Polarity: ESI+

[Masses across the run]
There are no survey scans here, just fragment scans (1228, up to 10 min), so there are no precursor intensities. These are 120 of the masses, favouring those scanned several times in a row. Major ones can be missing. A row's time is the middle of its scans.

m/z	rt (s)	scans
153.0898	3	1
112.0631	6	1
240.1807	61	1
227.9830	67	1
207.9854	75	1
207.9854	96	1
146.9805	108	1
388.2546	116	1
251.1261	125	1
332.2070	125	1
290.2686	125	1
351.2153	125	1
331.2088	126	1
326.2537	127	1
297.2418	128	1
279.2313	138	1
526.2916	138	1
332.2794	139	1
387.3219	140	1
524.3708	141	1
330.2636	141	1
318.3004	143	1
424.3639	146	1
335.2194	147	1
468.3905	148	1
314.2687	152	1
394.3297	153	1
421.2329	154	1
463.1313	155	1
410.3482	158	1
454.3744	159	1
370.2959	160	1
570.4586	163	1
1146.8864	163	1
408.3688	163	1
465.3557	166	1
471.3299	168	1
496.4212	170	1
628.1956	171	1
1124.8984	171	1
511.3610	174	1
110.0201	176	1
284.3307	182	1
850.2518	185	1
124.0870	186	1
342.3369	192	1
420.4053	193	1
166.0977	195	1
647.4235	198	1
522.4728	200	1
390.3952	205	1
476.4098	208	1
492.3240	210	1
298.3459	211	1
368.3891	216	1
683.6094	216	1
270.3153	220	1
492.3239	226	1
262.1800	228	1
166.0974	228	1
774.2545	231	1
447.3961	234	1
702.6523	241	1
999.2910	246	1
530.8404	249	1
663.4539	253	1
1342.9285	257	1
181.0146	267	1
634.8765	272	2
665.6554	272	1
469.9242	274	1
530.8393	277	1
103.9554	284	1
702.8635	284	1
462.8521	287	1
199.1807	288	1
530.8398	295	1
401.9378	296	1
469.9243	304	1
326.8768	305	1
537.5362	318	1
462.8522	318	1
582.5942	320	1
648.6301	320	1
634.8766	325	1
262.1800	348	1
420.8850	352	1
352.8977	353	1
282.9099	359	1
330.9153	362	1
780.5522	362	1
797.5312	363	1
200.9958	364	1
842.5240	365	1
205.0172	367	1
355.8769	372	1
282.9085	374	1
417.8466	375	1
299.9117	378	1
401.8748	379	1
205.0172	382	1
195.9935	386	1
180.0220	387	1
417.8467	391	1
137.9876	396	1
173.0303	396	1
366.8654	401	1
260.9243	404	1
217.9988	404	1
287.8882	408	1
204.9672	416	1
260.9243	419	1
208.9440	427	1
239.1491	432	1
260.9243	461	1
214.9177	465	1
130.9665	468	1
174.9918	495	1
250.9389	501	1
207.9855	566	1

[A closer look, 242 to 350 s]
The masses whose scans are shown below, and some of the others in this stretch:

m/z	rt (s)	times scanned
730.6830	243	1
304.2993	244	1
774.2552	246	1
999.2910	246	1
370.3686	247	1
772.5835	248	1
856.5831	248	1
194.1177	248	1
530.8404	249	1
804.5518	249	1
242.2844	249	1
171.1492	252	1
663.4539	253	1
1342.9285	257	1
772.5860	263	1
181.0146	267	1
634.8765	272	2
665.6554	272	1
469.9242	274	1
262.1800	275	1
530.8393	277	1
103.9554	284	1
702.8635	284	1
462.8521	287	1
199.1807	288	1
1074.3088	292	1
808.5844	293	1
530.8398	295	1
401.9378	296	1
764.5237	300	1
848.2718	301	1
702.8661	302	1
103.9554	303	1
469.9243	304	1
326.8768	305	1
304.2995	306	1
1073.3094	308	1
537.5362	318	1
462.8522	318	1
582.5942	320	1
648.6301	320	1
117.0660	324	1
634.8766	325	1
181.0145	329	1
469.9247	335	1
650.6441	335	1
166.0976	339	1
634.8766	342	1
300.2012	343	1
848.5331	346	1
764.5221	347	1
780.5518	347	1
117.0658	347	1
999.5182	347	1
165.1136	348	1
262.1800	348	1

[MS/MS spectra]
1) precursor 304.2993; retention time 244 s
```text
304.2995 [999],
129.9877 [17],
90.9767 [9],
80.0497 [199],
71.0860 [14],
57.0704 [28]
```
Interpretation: Cetylpyridinium, CCCCCCCCCCCCCCCC[n+]1ccccc1 or a close isomer (C21H38N, [M]+). Estimated probability 0.96. Class: Pyridines and derivatives.
Possible structures for C21H38N [M]+ (probability):
Cetylpyridinium, CCCCCCCCCCCCCCCC[n+]1ccccc1: 0.49
none of these: 0.51
Annotated peaks:
304.2995 C21H38N+ (precursor)
80.0497 C5H6N+
71.0860 C5H11+
57.0704 C4H9+

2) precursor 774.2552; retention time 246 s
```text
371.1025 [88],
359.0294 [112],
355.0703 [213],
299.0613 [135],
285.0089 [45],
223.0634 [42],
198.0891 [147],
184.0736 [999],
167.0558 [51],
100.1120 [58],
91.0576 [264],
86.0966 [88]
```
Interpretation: Reads as siloxane background ion. Estimated probability 0.95.

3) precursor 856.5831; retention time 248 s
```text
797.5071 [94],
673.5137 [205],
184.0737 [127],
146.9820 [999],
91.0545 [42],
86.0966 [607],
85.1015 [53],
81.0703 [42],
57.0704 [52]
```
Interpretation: [M+Na]+ of PC 40:6, C48H84NO8P. Estimated probability 0.91.
Annotated peaks:
797.5071 C45H75NaO8P+ loss of C3H9N
146.9820 C2H5NaO4P+
91.0545 C7H7+
86.0966 C5H12N+
85.1015 C6H13+
81.0703 C6H9+
57.0704 C4H9+

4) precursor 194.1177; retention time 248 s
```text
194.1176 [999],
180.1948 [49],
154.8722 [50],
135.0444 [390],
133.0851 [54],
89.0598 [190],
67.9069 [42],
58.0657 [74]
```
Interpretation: Ion formula C11H16NO2+; adduct and structure open. Estimated probability 0.99.
Possible structures (probability):
(3-carboxyphenyl)methyl-trimethylazanium, C[N+](C)(C)Cc1cccc(C(=O)O)c1 as [M]+: 0.22
(4-carboxyphenyl)methyl-trimethylazanium, C[N+](C)(C)Cc1ccc(C(=O)O)cc1 as [M]+: 0.17
1,3-Benzodioxolylbutanamine, CCC(N)Cc1ccc2c(c1)OCO2 as [M+H]+: 0.11
C[N+](C)(C)CC(=O)c1ccc(O)cc1 as [M]+ (in silico): 0.03
none of these: 0.47
Annotated peaks:
194.1176 C11H16NO2+ (precursor)
135.0444 C8H7O2+ loss of C3H9N
58.0657 C3H8N+

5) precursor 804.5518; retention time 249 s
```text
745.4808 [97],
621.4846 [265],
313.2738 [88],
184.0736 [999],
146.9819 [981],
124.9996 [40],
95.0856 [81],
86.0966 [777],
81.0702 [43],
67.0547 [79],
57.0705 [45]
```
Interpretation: Tentative composition C44H80NNaO8P+. Estimated probability 0.88. Class: Glycerophospholipids.
Annotated peaks:
745.4808 C41H71NaO8P+ loss of C3H9N
313.2738 C19H37O3+
146.9819 C2H5NaO4P+
95.0856 C7H11+
86.0966 C5H12N+
81.0702 C6H9+
67.0547 C5H7+
57.0705 C4H9+

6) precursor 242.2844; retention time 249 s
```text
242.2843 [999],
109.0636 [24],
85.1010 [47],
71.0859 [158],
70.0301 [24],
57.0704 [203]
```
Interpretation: Ion formula C16H36N+; adduct and structure open. Estimated probability 1.00.
Annotated peaks:
242.2843 C16H36N+ (precursor)
85.1010 C6H13+
71.0859 C5H11+
57.0704 C4H9+

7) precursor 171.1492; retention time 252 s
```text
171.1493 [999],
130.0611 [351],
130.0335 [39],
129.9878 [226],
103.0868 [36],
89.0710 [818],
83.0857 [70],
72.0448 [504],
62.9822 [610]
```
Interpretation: C9H19N2O+; most likely C9H18N2O as [M+H]+. No structure assigned. Estimated probability 0.96.
Possible structures for C9H18N2O [M+H]+ (probability):
3-Cyclohexyl-1,1-dimethylurea, CN(C)C(=O)NC1CCCCC1: 0.26
none of these: 0.74
Annotated peaks:
171.1493 C9H19N2O+ (precursor)
103.0868 C4H11N2O+ loss of C5H8
89.0710 C3H9N2O+ loss of C6H10
83.0857 C6H11+ loss of C3H8N2O
72.0448 C3H6NO+ loss of C6H13N

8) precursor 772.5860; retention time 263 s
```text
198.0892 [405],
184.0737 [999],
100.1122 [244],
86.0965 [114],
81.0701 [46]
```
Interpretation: Tentative composition C43H83NO8P+. Estimated probability 0.89. Class: Glycerophospholipids.
Annotated peaks:
198.0892 C6H17NO4P+
184.0737 C5H15NO4P+
100.1122 C6H14N+
86.0965 C5H12N+
81.0701 C6H9+

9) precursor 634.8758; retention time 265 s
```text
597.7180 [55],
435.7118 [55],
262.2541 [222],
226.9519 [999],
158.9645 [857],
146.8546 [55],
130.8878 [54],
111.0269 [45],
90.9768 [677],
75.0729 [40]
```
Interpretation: Reads as salt cluster ion. Estimated probability 0.80.

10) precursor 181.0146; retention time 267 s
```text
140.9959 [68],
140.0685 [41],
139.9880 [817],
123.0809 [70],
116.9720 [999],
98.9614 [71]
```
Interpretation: Reads as inorganic or metal-containing ion. Estimated probability 0.80.

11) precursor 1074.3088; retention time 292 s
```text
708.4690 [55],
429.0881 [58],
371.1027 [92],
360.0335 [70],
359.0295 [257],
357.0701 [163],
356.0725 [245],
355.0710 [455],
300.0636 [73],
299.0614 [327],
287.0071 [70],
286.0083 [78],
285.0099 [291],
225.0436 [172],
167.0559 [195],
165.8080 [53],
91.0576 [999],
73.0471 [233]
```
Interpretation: Reads as siloxane background ion. Estimated probability 0.95.

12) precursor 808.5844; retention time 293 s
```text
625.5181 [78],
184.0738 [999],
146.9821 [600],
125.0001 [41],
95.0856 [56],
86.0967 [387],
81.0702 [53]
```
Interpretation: Tentative composition C44H84NNaO8P+. Estimated probability 0.52.
Annotated peaks:
146.9821 C2H5NaO4P+
95.0856 C7H11+
86.0967 C5H12N+
81.0702 C6H9+

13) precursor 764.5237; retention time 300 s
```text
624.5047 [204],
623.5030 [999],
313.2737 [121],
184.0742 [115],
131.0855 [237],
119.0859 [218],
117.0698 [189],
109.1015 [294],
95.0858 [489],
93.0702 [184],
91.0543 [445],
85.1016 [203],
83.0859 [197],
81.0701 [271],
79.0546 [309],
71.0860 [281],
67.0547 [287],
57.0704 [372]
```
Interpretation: Ion formula C43H75NO8P+; adduct and structure open. Estimated probability 1.00.
Annotated peaks:
313.2737 C19H37O3+
184.0742 C5H15NO4P+
131.0855 C10H11+
119.0859 C9H11+
117.0698 C9H9+
109.1015 C8H13+
95.0858 C7H11+
93.0702 C7H9+
91.0543 C7H7+
85.1016 C6H13+
83.0859 C6H11+
81.0701 C6H9+
79.0546 C6H7+
71.0860 C5H11+
67.0547 C5H7+
57.0704 C4H9+

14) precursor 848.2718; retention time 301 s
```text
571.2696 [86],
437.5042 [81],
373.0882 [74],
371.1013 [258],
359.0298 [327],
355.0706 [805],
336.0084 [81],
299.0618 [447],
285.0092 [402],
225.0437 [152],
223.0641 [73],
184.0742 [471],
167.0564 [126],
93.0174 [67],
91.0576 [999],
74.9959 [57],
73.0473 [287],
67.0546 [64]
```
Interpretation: Reads as siloxane background ion. Estimated probability 0.95.

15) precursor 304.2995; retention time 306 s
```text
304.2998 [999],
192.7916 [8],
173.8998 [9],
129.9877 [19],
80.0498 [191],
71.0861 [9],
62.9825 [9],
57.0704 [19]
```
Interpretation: Cetylpyridinium, CCCCCCCCCCCCCCCC[n+]1ccccc1 or a close isomer (C21H38N, [M]+). Estimated probability 0.90. Class: Pyridines and derivatives.
Annotated peaks:
304.2998 C21H38N+ (precursor)
80.0498 C5H6N+
71.0861 C5H11+
57.0704 C4H9+

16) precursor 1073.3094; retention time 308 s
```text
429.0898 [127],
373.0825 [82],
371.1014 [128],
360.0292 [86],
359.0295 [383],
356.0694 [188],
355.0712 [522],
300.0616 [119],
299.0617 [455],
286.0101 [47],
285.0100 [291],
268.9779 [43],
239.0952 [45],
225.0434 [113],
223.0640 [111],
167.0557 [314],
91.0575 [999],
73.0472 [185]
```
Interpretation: Reads as siloxane background ion. Estimated probability 0.95.

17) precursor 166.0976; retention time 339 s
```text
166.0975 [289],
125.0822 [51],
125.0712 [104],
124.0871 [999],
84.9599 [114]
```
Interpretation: C8H12N3O+; most likely C8H11N3O as [M+H]+. No structure assigned. Estimated probability 0.98.
Possible structures for C8H11N3O [M+H]+ (probability):
N-(4,6-dimethylpyrimidin-2-yl)acetamide, CC(=O)Nc1nc(C)cc(C)n1: 0.05
N-(2,5-dimethylpyrimidin-4-yl)acetamide, CC(=O)Nc1nc(C)ncc1C (in silico): 0.05
none of these: 0.90
Annotated peaks:
166.0975 C8H12N3O+ (precursor)
125.0712 C6H9N2O+ loss of C2H3N
124.0871 C6H10N3+ loss of C2H2O

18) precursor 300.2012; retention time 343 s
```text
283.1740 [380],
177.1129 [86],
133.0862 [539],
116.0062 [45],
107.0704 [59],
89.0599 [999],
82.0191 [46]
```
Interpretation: Hexaethylene glycol, OCCOCCOCCOCCOCCOCCO; C12H26O7, [M+NH4]+. No standard was run. Estimated probability 0.94.
Possible structures for C12H26O7 [M+NH4]+ (probability):
Hexaethylene glycol, OCCOCCOCCOCCOCCOCCO: 0.94
none of these: 0.06
Annotated peaks:
283.1740 C12H27O7+ loss of NH3
133.0862 C6H13O3+
107.0704 C4H11O3+
89.0599 C4H9O2+

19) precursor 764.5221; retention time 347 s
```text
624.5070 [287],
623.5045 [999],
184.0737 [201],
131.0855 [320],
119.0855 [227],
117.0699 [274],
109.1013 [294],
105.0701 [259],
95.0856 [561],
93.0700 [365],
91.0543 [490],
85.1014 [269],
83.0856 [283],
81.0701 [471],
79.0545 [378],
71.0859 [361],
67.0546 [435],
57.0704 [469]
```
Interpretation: Ion formula C43H75NO8P+; adduct and structure open. Estimated probability 1.00.
Annotated peaks:
623.5045 C41H67O4+
184.0737 C5H15NO4P+
131.0855 C10H11+
119.0855 C9H11+
117.0699 C9H9+
109.1013 C8H13+
105.0701 C8H9+
95.0856 C7H11+
93.0700 C7H9+
91.0543 C7H7+
85.1014 C6H13+
83.0856 C6H11+
81.0701 C6H9+
79.0545 C6H7+
71.0859 C5H11+
67.0546 C5H7+
57.0704 C4H9+

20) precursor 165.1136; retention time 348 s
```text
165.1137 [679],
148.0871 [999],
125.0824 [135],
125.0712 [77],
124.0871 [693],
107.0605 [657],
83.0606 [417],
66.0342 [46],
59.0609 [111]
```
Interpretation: Ion formula C8H13N4+; adduct and structure open. Estimated probability 1.00.
Annotated peaks:
165.1137 C8H13N4+ (precursor)
148.0871 C8H10N3+ loss of NH3
125.0824 C5H9N4+ loss of C3H4
124.0871 C6H10N3+ loss of C2H3N
107.0605 C6H7N2+ loss of C2H6N2
83.0606 C4H7N2+ loss of C4H6N2
66.0342 C4H4N+ loss of C4H9N3
59.0609 C2H7N2+

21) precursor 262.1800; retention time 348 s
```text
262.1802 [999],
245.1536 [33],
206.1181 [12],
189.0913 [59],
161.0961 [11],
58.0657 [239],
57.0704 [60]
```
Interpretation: Ion formula C16H24NO2+; adduct and structure open. Estimated probability 1.00.
Annotated peaks:
262.1802 C16H24NO2+ (precursor)
245.1536 C16H21O2+ loss of NH3
206.1181 C12H16NO2+ loss of C4H8
189.0913 C12H13O2+ loss of C4H11N
161.0961 C11H13O+
58.0657 C3H8N+
57.0704 C4H9+

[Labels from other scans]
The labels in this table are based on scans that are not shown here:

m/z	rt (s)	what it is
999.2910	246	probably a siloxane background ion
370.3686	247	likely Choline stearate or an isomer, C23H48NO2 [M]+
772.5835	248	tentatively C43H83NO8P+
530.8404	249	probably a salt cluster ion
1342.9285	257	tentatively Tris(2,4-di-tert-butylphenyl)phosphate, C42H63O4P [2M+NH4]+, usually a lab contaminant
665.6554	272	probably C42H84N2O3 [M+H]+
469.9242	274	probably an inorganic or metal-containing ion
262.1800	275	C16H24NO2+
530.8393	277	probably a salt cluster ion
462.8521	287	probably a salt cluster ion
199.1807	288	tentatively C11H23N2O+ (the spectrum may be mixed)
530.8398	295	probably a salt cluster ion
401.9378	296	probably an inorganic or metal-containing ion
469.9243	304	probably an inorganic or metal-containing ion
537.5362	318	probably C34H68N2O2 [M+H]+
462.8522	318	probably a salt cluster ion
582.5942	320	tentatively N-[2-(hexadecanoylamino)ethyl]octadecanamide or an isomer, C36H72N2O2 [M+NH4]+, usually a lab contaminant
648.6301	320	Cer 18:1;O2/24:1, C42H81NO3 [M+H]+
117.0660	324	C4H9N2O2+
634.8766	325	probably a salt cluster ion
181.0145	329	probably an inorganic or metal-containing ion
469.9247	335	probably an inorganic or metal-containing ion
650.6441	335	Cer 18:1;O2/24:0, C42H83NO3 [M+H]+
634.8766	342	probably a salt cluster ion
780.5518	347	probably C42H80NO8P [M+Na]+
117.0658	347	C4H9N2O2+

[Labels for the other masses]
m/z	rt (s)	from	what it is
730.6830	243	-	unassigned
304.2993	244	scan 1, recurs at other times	Cetylpyridinium or an isomer, C21H38N [M]+, usually a lab contaminant (perhaps background, or a peak's tail)
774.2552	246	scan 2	probably a siloxane background ion
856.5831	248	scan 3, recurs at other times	PC 40:6, C48H84NO8P [M+Na]+ (perhaps background, or a peak's tail)
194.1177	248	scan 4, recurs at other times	C11H16NO2+ (perhaps background, or a peak's tail)
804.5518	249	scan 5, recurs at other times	tentatively C44H80NNaO8P+ (perhaps background, or a peak's tail)
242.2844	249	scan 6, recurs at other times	C16H36N+ (perhaps background, or a peak's tail)
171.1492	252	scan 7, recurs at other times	probably C9H18N2O [M+H]+ (perhaps background, or a peak's tail)
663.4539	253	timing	probably [M+H]+ of the molecule that gives 1342.9285 (tentatively Tris(2,4-di-tert-butylphenyl)phosphate), usually a lab contaminant
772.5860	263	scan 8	tentatively C43H83NO8P+
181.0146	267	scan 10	probably an inorganic or metal-containing ion
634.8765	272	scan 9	probably a salt cluster ion
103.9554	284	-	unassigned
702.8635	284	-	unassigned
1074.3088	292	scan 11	probably a siloxane background ion
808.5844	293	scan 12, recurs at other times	tentatively C44H84NNaO8P+ (perhaps background, or a peak's tail)
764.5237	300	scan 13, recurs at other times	C43H75NO8P+ (perhaps background, or a peak's tail)
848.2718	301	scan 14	probably a siloxane background ion
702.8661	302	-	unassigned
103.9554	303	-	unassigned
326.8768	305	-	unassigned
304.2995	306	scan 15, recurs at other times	Cetylpyridinium or an isomer, C21H38N [M]+, usually a lab contaminant (perhaps background, or a peak's tail)
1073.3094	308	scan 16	probably a siloxane background ion
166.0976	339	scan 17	probably C8H11N3O [M+H]+
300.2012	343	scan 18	Hexaethylene glycol, C12H26O7 [M+NH4]+, usually a lab contaminant
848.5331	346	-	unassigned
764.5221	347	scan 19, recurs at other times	C43H75NO8P+ (perhaps background, or a peak's tail)
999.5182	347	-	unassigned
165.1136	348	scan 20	C8H13N4+
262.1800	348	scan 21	C16H24NO2+

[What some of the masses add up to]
- At 257 s, 2 masses probably come from one molecule, tentatively Tris(2,4-di-tert-butylphenyl)phosphate (C42H63O4P), usually a lab contaminant: 1342.9285 [2M+NH4]+ and 663.4539 [M+H]+.